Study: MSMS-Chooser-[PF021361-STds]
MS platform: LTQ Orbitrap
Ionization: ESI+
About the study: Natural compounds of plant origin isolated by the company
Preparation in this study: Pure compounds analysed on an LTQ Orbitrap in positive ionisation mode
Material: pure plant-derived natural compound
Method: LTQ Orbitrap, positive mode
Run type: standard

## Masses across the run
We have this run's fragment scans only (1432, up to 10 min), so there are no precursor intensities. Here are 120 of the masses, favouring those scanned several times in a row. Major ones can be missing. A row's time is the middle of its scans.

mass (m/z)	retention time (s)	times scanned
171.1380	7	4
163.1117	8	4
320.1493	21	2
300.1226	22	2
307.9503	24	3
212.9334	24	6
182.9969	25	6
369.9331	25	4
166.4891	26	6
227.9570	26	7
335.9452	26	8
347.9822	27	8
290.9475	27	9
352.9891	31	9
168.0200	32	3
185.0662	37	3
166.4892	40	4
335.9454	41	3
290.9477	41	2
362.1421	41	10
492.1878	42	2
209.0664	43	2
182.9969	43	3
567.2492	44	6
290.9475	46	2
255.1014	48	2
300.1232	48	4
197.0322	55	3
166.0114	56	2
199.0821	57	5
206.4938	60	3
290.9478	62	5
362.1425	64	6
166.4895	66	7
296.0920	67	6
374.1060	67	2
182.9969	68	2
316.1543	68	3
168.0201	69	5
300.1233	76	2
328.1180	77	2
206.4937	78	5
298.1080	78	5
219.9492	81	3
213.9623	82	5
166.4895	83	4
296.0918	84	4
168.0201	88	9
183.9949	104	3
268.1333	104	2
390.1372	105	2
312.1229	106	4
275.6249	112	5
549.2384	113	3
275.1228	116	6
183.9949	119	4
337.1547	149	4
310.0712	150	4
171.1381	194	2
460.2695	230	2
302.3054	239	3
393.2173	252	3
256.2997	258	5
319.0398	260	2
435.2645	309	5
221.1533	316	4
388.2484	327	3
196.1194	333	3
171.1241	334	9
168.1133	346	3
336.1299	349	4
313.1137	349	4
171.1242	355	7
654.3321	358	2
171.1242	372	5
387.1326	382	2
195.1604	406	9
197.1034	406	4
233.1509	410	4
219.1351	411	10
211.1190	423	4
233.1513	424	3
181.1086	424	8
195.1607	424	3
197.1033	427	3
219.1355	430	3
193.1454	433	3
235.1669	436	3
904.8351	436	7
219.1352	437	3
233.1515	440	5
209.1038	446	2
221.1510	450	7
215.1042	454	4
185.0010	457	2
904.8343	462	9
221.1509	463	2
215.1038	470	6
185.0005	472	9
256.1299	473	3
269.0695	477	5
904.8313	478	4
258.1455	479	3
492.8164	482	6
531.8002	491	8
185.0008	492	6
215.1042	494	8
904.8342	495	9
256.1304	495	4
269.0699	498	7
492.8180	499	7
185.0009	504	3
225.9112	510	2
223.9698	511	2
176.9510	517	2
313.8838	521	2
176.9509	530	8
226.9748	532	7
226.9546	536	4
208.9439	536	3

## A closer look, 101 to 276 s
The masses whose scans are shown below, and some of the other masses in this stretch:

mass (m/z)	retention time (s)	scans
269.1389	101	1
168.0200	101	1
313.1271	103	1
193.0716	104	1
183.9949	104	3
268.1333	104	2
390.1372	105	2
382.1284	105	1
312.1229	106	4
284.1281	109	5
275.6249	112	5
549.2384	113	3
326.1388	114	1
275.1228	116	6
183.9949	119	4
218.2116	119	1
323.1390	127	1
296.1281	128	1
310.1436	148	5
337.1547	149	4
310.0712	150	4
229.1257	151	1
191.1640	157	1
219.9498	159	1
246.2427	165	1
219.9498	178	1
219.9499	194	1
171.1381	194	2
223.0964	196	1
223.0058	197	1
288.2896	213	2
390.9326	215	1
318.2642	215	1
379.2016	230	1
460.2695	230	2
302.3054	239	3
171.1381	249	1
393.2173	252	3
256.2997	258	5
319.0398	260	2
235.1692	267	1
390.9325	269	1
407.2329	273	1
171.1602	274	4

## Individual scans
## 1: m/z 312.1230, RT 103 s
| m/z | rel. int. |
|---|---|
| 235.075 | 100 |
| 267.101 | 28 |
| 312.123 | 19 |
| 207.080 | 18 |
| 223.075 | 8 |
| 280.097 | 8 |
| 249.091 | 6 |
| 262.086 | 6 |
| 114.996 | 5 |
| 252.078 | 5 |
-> The ion is C18H18NO4+.
Annotated peaks:
312.123: precursor
280.097: C17H14NO3+ (CH4O lost)
267.101: C17H15O3+ (CH3NO lost)
262.086: C17H12NO2+
249.091: C17H13O2+ (CH5NO2 lost)
235.075: C16H11O2+ (C2H7NO2 lost)
223.075: C15H11O2+ (C3H7NO2 lost)
207.080: C15H11O+

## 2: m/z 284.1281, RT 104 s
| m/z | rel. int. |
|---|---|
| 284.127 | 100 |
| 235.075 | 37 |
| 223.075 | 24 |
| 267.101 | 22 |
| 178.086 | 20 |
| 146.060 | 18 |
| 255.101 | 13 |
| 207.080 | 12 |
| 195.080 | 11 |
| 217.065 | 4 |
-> C17H18NO3+; most likely C17H17NO3 as [M+H]+. No structure assigned.
Annotated peaks:
284.127: precursor
267.101: C17H15O3+ (NH3 lost)
255.101: C16H15O3+ (CH3N lost)
235.075: C16H11O2+
223.075: C15H11O2+ (C2H7NO lost)
217.065: C16H9O+
207.080: C15H11O+ (C2H7NO2 lost)
195.080: C14H11O+ (C3H7NO2 lost)
178.086: C10H12NO2+
146.060: C9H8NO+
Ranked candidates for C17H17NO3 [M+H]+:
COc1cc2c3c(c1O)C1(C=CC(=O)C=C1)CC3NCC2 0.05
Crotonosine, COc1c(O)cc2c3c1C1(C=CC(=O)C=C1)CC3NCC2 0.05
not listed 0.90

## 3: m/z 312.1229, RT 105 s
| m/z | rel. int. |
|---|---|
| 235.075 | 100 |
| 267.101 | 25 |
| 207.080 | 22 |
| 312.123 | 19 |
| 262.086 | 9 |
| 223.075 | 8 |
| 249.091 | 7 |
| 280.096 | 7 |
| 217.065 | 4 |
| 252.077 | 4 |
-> The ion is C18H18NO4+. Likely class: Aporphines.
Annotated peaks:
312.123: precursor
280.096: C17H14NO3+ (CH4O lost)
267.101: C17H15O3+ (CH3NO lost)
262.086: C17H12NO2+
249.091: C17H13O2+ (CH5NO2 lost)
235.075: C16H11O2+ (C2H7NO2 lost)
223.075: C15H11O2+ (C3H7NO2 lost)
217.065: C16H9O+
207.080: C15H11O+

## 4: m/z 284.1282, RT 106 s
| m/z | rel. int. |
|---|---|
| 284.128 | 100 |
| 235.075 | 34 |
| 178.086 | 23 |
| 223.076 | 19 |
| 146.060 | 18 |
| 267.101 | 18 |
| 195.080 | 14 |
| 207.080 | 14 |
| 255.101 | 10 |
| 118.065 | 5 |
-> The ion is C17H18NO3+.
Annotated peaks:
284.128: precursor
267.101: C17H15O3+ (NH3 lost)
255.101: C16H15O3+ (CH3N lost)
235.075: C16H11O2+
223.076: C15H11O2+ (C2H7NO lost)
207.080: C15H11O+ (C2H7NO2 lost)
195.080: C14H11O+ (C3H7NO2 lost)
178.086: C10H12NO2+
146.060: C9H8NO+
118.065: C8H8N+

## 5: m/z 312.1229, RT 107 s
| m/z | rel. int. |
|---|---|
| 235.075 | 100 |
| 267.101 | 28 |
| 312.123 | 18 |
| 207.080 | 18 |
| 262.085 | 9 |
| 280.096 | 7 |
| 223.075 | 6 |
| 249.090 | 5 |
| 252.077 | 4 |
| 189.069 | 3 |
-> The ion is C18H18NO4+. Likely class: Aporphines.
Annotated peaks:
312.123: precursor
280.096: C17H14NO3+ (CH4O lost)
267.101: C17H15O3+ (CH3NO lost)
262.085: C17H12NO2+
249.090: C17H13O2+ (CH5NO2 lost)
235.075: C16H11O2+ (C2H7NO2 lost)
223.075: C15H11O2+ (C3H7NO2 lost)
207.080: C15H11O+

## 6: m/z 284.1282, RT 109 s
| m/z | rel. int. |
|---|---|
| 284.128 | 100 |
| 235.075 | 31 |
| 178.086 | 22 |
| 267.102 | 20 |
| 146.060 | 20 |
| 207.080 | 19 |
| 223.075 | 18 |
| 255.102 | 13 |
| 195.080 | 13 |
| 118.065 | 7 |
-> The ion is C17H18NO3+.
Annotated peaks:
284.128: precursor
267.102: C17H15O3+ (NH3 lost)
255.102: C16H15O3+ (CH3N lost)
235.075: C16H11O2+
223.075: C15H11O2+ (C2H7NO lost)
207.080: C15H11O+ (C2H7NO2 lost)
195.080: C14H11O+ (C3H7NO2 lost)
178.086: C10H12NO2+
146.060: C9H8NO+
118.065: C8H8N+

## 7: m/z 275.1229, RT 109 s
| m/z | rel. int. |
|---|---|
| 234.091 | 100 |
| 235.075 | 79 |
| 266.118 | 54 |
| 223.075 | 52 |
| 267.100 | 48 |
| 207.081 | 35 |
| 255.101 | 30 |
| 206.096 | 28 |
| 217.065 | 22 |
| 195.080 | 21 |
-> Probably not a sample metabolite as such: calcium adduct ion, CaC11H25NO2S+.

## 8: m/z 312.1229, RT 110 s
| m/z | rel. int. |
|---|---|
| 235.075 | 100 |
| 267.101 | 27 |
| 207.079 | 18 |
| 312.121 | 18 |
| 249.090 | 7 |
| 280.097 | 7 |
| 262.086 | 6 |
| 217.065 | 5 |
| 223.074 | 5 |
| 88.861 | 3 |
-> The ion is C18H18NO4+. Likely class: Aporphines.
Annotated peaks:
312.121: precursor
280.097: C17H14NO3+ (CH4O lost)
267.101: C17H15O3+ (CH3NO lost)
262.086: C17H12NO2+
249.090: C17H13O2+ (CH5NO2 lost)
235.075: C16H11O2+ (C2H7NO2 lost)
223.074: C15H11O2+ (C3H7NO2 lost)
217.065: C16H9O+
207.079: C15H11O+

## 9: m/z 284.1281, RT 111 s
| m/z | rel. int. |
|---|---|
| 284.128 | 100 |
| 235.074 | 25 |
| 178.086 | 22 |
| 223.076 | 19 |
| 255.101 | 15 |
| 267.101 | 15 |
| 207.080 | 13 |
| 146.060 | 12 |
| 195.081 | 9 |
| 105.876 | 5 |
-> The ion is C17H18NO3+.
Annotated peaks:
284.128: precursor
267.101: C17H15O3+ (NH3 lost)
255.101: C16H15O3+ (CH3N lost)
235.074: C16H11O2+
223.076: C15H11O2+ (C2H7NO lost)
207.080: C15H11O+ (C2H7NO2 lost)
195.081: C14H11O+ (C3H7NO2 lost)
178.086: C10H12NO2+
146.060: C9H8NO+

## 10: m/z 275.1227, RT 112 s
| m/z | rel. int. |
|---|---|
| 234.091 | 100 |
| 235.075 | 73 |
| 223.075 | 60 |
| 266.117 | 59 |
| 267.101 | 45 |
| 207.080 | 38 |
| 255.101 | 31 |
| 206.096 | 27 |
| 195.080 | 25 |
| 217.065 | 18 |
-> Probably not a sample metabolite as such: calcium adduct ion, CaC11H25NO2S+.

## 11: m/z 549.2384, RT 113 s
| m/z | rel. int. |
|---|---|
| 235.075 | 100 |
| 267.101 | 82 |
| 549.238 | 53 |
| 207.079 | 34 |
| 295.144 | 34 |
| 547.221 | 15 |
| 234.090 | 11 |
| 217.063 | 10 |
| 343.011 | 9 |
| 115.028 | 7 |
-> Ion C32H32F3N2O3+; neutral C32H31F3N2O3, RDBE 17; structure open.
Annotated peaks:
549.238: precursor
234.090: C16H12NO+
217.063: C11H9N2O3+
207.079: C15H11O+

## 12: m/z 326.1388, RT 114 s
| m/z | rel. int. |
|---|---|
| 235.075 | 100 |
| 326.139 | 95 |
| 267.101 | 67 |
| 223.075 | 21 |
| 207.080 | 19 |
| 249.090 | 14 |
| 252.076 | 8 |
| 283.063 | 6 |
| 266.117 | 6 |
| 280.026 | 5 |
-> The ion is C19H20NO4+.
Annotated peaks:
326.139: precursor
267.101: C17H15O3+ (C2H5NO lost)
266.117: C17H16NO2+ (C2H4O2 lost)
249.090: C17H13O2+ (C2H7NO2 lost)
235.075: C16H11O2+ (C3H9NO2 lost)
223.075: C15H11O2+
207.080: C15H11O+

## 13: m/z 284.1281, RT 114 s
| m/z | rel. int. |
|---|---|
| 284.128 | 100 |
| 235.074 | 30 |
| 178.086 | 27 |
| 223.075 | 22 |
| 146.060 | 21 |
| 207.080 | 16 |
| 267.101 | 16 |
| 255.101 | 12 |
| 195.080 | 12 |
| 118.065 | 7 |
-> The ion is C17H18NO3+.
Annotated peaks:
284.128: precursor
267.101: C17H15O3+ (NH3 lost)
255.101: C16H15O3+ (CH3N lost)
235.074: C16H11O2+
223.075: C15H11O2+ (C2H7NO lost)
207.080: C15H11O+ (C2H7NO2 lost)
195.080: C14H11O+ (C3H7NO2 lost)
178.086: C10H12NO2+
146.060: C9H8NO+
118.065: C8H8N+

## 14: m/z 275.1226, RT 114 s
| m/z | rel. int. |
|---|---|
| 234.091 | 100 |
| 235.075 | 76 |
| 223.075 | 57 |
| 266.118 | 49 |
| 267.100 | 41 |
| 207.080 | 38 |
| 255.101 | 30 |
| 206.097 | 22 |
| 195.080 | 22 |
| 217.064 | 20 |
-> Probably not a sample metabolite as such: calcium adduct ion, CaC11H25NO2S+.

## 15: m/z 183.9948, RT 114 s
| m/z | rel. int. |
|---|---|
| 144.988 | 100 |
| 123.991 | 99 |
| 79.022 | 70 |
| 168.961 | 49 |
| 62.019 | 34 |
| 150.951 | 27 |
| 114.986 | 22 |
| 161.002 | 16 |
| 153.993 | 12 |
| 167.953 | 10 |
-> Reads as inorganic or metal-containing ion.

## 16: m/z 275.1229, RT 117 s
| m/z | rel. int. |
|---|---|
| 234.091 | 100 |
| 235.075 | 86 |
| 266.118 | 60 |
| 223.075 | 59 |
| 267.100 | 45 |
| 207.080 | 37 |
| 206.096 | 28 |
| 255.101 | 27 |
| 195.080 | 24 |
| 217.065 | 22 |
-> Probably not a sample metabolite as such: calcium adduct ion, CaC11H25NO2S+.

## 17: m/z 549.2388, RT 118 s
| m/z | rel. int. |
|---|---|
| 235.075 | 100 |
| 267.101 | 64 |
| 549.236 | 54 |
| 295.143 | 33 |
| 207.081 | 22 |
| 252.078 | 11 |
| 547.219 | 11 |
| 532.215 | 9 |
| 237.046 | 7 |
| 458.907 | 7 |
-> Formula candidates: C34H33N2O5+ 0.34; C26H37N4O7S+ 0.29.

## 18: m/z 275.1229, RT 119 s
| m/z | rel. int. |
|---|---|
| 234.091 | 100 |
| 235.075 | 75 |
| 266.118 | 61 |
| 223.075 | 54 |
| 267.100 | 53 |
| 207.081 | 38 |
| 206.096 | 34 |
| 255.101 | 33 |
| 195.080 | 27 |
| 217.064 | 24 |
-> Probably not a sample metabolite as such: calcium adduct ion, CaC11H25NO2S+.

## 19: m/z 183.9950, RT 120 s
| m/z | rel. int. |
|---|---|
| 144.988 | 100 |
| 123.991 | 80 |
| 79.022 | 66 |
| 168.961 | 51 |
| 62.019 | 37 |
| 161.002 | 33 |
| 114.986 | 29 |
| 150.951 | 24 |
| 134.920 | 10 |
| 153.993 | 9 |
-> Reads as inorganic or metal-containing ion.

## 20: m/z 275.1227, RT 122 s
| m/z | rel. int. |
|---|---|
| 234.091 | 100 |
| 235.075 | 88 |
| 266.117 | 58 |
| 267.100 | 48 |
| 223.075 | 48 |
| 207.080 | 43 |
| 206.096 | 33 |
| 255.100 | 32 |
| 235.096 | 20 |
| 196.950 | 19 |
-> Probably not a sample metabolite as such: calcium adduct ion, CaC11H25NO2S+.

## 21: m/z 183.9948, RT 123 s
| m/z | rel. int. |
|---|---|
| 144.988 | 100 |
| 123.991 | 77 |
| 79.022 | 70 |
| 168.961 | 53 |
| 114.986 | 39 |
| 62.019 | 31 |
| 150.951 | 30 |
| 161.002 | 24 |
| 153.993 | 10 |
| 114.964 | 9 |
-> Reads as inorganic or metal-containing ion.

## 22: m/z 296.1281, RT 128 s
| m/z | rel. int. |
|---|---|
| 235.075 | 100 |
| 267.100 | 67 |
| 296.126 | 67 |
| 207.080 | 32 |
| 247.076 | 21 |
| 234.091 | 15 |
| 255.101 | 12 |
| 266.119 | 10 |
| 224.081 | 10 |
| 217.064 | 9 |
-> C18H18NO3+; most likely C18H17NO3 as [M+H]+. No structure assigned.
Annotated peaks:
296.126: precursor
267.100: C17H15O3+ (CH3N lost)
266.119: C17H16NO2+ (CH2O lost)
255.101: C16H15O3+ (C2H3N lost)
247.076: C17H11O2+
235.075: C16H11O2+ (C2H7NO lost)
234.091: C16H12NO+ (C2H6O2 lost)
217.064: C16H9O+
207.080: C15H11O+ (C3H7NO2 lost)
Ranked candidates for C18H17NO3 [M+H]+:
Pukateine, CN1CCc2cc3c(c4c2C1Cc1cccc(O)c1-4)OCO3 0.17
not listed 0.83

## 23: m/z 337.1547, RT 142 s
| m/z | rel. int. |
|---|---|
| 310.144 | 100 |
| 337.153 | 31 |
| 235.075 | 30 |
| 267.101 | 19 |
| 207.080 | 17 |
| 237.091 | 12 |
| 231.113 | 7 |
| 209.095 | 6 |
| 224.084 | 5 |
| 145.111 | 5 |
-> C20H21N2O3+; most likely C20H20N2O3 as [M+H]+. No structure assigned.
Annotated peaks:
337.153: precursor
310.144: C19H20NO3+ (HCN lost)
267.101: C17H15O3+ (C3H6N2 lost)
237.091: C16H13O2+
235.075: C16H11O2+
231.113: C13H15N2O2+
209.095: C15H13O+
207.080: C15H11O+

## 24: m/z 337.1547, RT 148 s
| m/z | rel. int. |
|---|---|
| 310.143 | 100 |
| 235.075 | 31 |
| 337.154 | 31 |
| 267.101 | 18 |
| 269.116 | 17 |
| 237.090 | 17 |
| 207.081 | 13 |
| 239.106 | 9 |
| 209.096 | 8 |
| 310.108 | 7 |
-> C20H21N2O3+; most likely C20H20N2O3 as [M+H]+. No structure assigned.
Annotated peaks:
337.154: precursor
310.143: C19H20NO3+ (HCN lost)
269.116: C17H17O3+ (C3H4N2 lost)
267.101: C17H15O3+ (C3H6N2 lost)
239.106: C16H15O2+ (C4H6N2O lost)
237.090: C16H13O2+
235.075: C16H11O2+
209.096: C15H13O+
207.081: C15H11O+

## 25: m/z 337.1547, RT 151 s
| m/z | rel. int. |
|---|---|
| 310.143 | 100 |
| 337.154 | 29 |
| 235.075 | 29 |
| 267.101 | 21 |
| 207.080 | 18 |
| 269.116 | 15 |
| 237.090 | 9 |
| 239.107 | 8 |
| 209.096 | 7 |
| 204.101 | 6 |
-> C20H21N2O3+; most likely C20H20N2O3 as [M+H]+. No structure assigned.
Annotated peaks:
337.154: precursor
310.143: C19H20NO3+ (HCN lost)
269.116: C17H17O3+ (C3H4N2 lost)
267.101: C17H15O3+ (C3H6N2 lost)
239.107: C16H15O2+ (C4H6N2O lost)
237.090: C16H13O2+
235.075: C16H11O2+
209.096: C15H13O+
207.080: C15H11O+
204.101: C12H14NO2+

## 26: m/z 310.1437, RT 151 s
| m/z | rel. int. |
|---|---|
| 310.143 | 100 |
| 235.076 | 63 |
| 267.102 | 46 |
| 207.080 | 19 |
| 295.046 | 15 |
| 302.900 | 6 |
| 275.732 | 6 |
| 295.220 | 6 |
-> Best ion formula, uncertain: C19H20NO3+.
Annotated peaks:
310.143: precursor
267.102: C17H15O3+ (C2H5N lost)
235.076: C16H11O2+ (C3H9NO lost)
207.080: C15H11O+

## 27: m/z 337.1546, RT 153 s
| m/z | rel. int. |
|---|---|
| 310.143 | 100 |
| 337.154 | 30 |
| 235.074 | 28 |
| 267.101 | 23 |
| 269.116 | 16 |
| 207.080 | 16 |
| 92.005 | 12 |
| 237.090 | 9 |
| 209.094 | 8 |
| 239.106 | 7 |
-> C20H21N2O3+; most likely C20H20N2O3 as [M+H]+. No structure assigned.
Annotated peaks:
337.154: precursor
310.143: C19H20NO3+ (HCN lost)
269.116: C17H17O3+ (C3H4N2 lost)
267.101: C17H15O3+ (C3H6N2 lost)
239.106: C16H15O2+ (C4H6N2O lost)
237.090: C16H13O2+
235.074: C16H11O2+
209.094: C10H13N2O3+
207.080: C15H11O+

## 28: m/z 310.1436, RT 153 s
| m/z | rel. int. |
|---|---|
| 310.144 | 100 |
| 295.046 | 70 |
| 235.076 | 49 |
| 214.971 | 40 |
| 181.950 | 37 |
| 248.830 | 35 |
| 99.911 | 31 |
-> Best ion formula, uncertain: C19H20NO3+. This scan alone may not settle the call.

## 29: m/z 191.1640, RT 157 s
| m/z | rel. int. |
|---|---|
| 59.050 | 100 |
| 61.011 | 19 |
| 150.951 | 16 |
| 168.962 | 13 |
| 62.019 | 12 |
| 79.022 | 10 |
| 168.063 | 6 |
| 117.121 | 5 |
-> Best ion formula, uncertain: C10H23O3+.
Annotated peaks:
59.050: C3H7O+

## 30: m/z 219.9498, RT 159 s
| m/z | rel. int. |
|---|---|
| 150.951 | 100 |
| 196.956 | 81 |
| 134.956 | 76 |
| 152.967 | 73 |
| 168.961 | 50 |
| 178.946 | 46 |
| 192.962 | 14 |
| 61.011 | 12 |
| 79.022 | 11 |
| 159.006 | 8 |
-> Reads as inorganic or metal-containing ion.

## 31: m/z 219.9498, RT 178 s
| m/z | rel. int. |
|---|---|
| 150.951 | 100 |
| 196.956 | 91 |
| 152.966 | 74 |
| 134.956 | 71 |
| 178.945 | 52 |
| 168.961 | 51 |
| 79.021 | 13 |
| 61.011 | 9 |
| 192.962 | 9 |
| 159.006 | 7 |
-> Reads as inorganic or metal-containing ion.

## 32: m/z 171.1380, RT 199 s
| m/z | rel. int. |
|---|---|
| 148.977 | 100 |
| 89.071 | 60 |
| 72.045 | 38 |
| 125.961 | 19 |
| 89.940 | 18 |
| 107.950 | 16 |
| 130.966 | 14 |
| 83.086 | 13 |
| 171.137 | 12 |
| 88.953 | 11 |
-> Fragments with one fitting formula: 83.086 C6H11+.

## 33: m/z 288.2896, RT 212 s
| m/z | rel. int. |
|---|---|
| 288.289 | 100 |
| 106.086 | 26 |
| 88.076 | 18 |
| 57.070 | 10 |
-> The ion is C17H38NO2+.
Annotated peaks:
288.289: precursor
106.086: C4H12NO2+
88.076: C4H10NO+
57.070: C4H9+

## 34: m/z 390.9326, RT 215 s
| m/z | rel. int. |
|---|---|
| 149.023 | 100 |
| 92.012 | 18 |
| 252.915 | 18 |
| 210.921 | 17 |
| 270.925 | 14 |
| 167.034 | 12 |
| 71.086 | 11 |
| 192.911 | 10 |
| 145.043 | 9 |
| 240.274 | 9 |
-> Fragments with one fitting formula: 71.086 C5H11+.

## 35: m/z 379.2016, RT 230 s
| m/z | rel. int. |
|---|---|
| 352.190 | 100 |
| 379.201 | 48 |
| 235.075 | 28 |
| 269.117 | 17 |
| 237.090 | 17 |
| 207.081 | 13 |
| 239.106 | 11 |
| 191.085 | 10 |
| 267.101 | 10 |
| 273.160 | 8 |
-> Neutral losses: HCN to 352.190. Formula candidates: C23H27N2O3+ 0.62. Top candidate: [M+H]+ of C23H26N2O3. Under C23H27N2O3+: fragment formulas: 352.190 C22H26NO3+, 273.160 C16H21N2O2+, 269.117 C17H17O3+, 267.101 C17H15O3+, 239.106 C16H15O2+, 237.090 C16H13O2+, 235.075 C16H11O2+, 207.081 C15H11O+, 191.085 C15H11+.

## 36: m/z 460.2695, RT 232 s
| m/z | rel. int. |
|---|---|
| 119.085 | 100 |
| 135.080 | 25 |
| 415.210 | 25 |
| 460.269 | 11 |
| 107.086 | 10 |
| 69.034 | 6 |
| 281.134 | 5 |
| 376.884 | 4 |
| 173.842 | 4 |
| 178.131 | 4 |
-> Neutral losses: C2H7N to 415.210. Fragments with one fitting formula: 107.086 C8H11+. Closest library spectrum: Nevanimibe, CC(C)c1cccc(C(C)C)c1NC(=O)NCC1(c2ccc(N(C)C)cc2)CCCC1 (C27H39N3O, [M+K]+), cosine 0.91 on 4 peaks; too weak to name it.

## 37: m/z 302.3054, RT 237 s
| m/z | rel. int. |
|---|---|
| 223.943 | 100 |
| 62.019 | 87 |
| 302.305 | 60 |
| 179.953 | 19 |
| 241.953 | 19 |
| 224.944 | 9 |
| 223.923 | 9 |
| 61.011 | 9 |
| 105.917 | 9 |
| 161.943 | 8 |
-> The ion is C18H40NO2+. Much of the strong signal is not assigned to this ion.

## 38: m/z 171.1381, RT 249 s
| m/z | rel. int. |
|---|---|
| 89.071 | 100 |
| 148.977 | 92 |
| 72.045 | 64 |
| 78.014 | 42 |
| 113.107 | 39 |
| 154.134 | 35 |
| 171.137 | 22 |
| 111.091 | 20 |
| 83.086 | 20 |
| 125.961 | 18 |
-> Best ion formula, uncertain: C10H19O2+. Much of the strong signal is not assigned to this ion.

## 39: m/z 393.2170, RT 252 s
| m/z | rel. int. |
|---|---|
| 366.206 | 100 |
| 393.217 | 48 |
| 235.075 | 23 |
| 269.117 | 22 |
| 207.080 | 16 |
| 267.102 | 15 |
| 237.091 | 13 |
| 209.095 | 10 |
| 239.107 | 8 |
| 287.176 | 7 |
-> Neutral losses: HCN to 366.206. Formula candidates: C24H29N2O3+ 0.44.

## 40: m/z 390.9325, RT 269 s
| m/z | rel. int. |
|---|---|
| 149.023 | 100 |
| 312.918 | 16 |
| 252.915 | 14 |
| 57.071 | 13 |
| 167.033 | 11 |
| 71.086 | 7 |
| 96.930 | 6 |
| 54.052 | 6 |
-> Fragments with one fitting formula: 71.086 C5H11+, 57.071 C4H9+.

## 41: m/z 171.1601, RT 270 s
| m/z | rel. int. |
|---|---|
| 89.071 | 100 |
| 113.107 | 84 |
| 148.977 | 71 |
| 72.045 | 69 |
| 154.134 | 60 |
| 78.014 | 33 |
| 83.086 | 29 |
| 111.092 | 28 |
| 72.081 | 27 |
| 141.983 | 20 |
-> C8H19N4+; most likely C8H18N4 as [M+H]+. No structure assigned.

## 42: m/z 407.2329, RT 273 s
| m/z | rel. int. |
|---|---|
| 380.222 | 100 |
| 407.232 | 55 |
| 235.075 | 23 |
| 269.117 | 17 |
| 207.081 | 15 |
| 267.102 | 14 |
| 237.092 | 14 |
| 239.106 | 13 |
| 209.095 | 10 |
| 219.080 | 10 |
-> Neutral losses: HCN to 380.222. Formula candidates: C25H31N2O3+ 0.59. Top candidate: [M+H]+ of C25H30N2O3. Under C25H31N2O3+: fragments: 380.222 C24H30NO3+, 269.117 C17H17O3+, 267.102 C17H15O3+, 239.106 C16H15O2+, 237.092 C16H13O2+, 235.075 C16H11O2+, 219.080 C16H11O+, 209.095 C15H13O+, 207.081 C15H11O+.

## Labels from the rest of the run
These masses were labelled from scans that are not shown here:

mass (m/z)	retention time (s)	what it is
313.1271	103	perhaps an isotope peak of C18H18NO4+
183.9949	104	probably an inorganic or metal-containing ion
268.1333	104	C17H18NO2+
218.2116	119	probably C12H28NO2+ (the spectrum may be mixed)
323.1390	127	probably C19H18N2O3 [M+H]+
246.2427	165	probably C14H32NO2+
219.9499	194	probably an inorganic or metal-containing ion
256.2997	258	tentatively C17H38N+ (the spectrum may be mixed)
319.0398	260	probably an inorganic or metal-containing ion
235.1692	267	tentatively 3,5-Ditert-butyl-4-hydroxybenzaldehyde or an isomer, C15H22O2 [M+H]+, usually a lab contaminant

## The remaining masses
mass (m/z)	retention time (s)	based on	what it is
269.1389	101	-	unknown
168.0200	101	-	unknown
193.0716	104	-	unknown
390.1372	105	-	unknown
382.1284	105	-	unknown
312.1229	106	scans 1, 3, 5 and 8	C18H18NO4+
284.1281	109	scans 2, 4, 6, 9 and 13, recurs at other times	probably C17H17NO3 [M+H]+ (perhaps background, or a peak's tail)
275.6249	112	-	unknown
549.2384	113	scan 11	C32H32F3N2O3+
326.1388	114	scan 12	C19H20NO4+
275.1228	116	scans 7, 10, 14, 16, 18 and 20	probably a calcium adduct ion
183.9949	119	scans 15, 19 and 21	probably an inorganic or metal-containing ion
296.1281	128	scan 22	probably C18H17NO3 [M+H]+
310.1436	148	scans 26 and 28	tentatively C19H20NO3+
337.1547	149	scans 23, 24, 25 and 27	probably C20H20N2O3 [M+H]+
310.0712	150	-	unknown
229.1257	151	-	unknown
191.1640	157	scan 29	tentatively C10H23O3+
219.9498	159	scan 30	probably an inorganic or metal-containing ion
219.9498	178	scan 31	probably an inorganic or metal-containing ion
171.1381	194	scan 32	unknown
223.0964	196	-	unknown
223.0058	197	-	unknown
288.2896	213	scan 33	C17H38NO2+
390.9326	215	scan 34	unknown
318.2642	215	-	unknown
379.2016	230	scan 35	unknown
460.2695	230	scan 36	unknown
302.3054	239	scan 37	probably C18H40NO2+ (the spectrum may be mixed)
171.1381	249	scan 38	tentatively C10H19O2+ (the spectrum may be mixed)
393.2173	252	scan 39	unknown
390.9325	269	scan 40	unknown
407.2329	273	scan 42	unknown
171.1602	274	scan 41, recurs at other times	probably C8H18N4 [M+H]+ (perhaps background, or a peak's tail)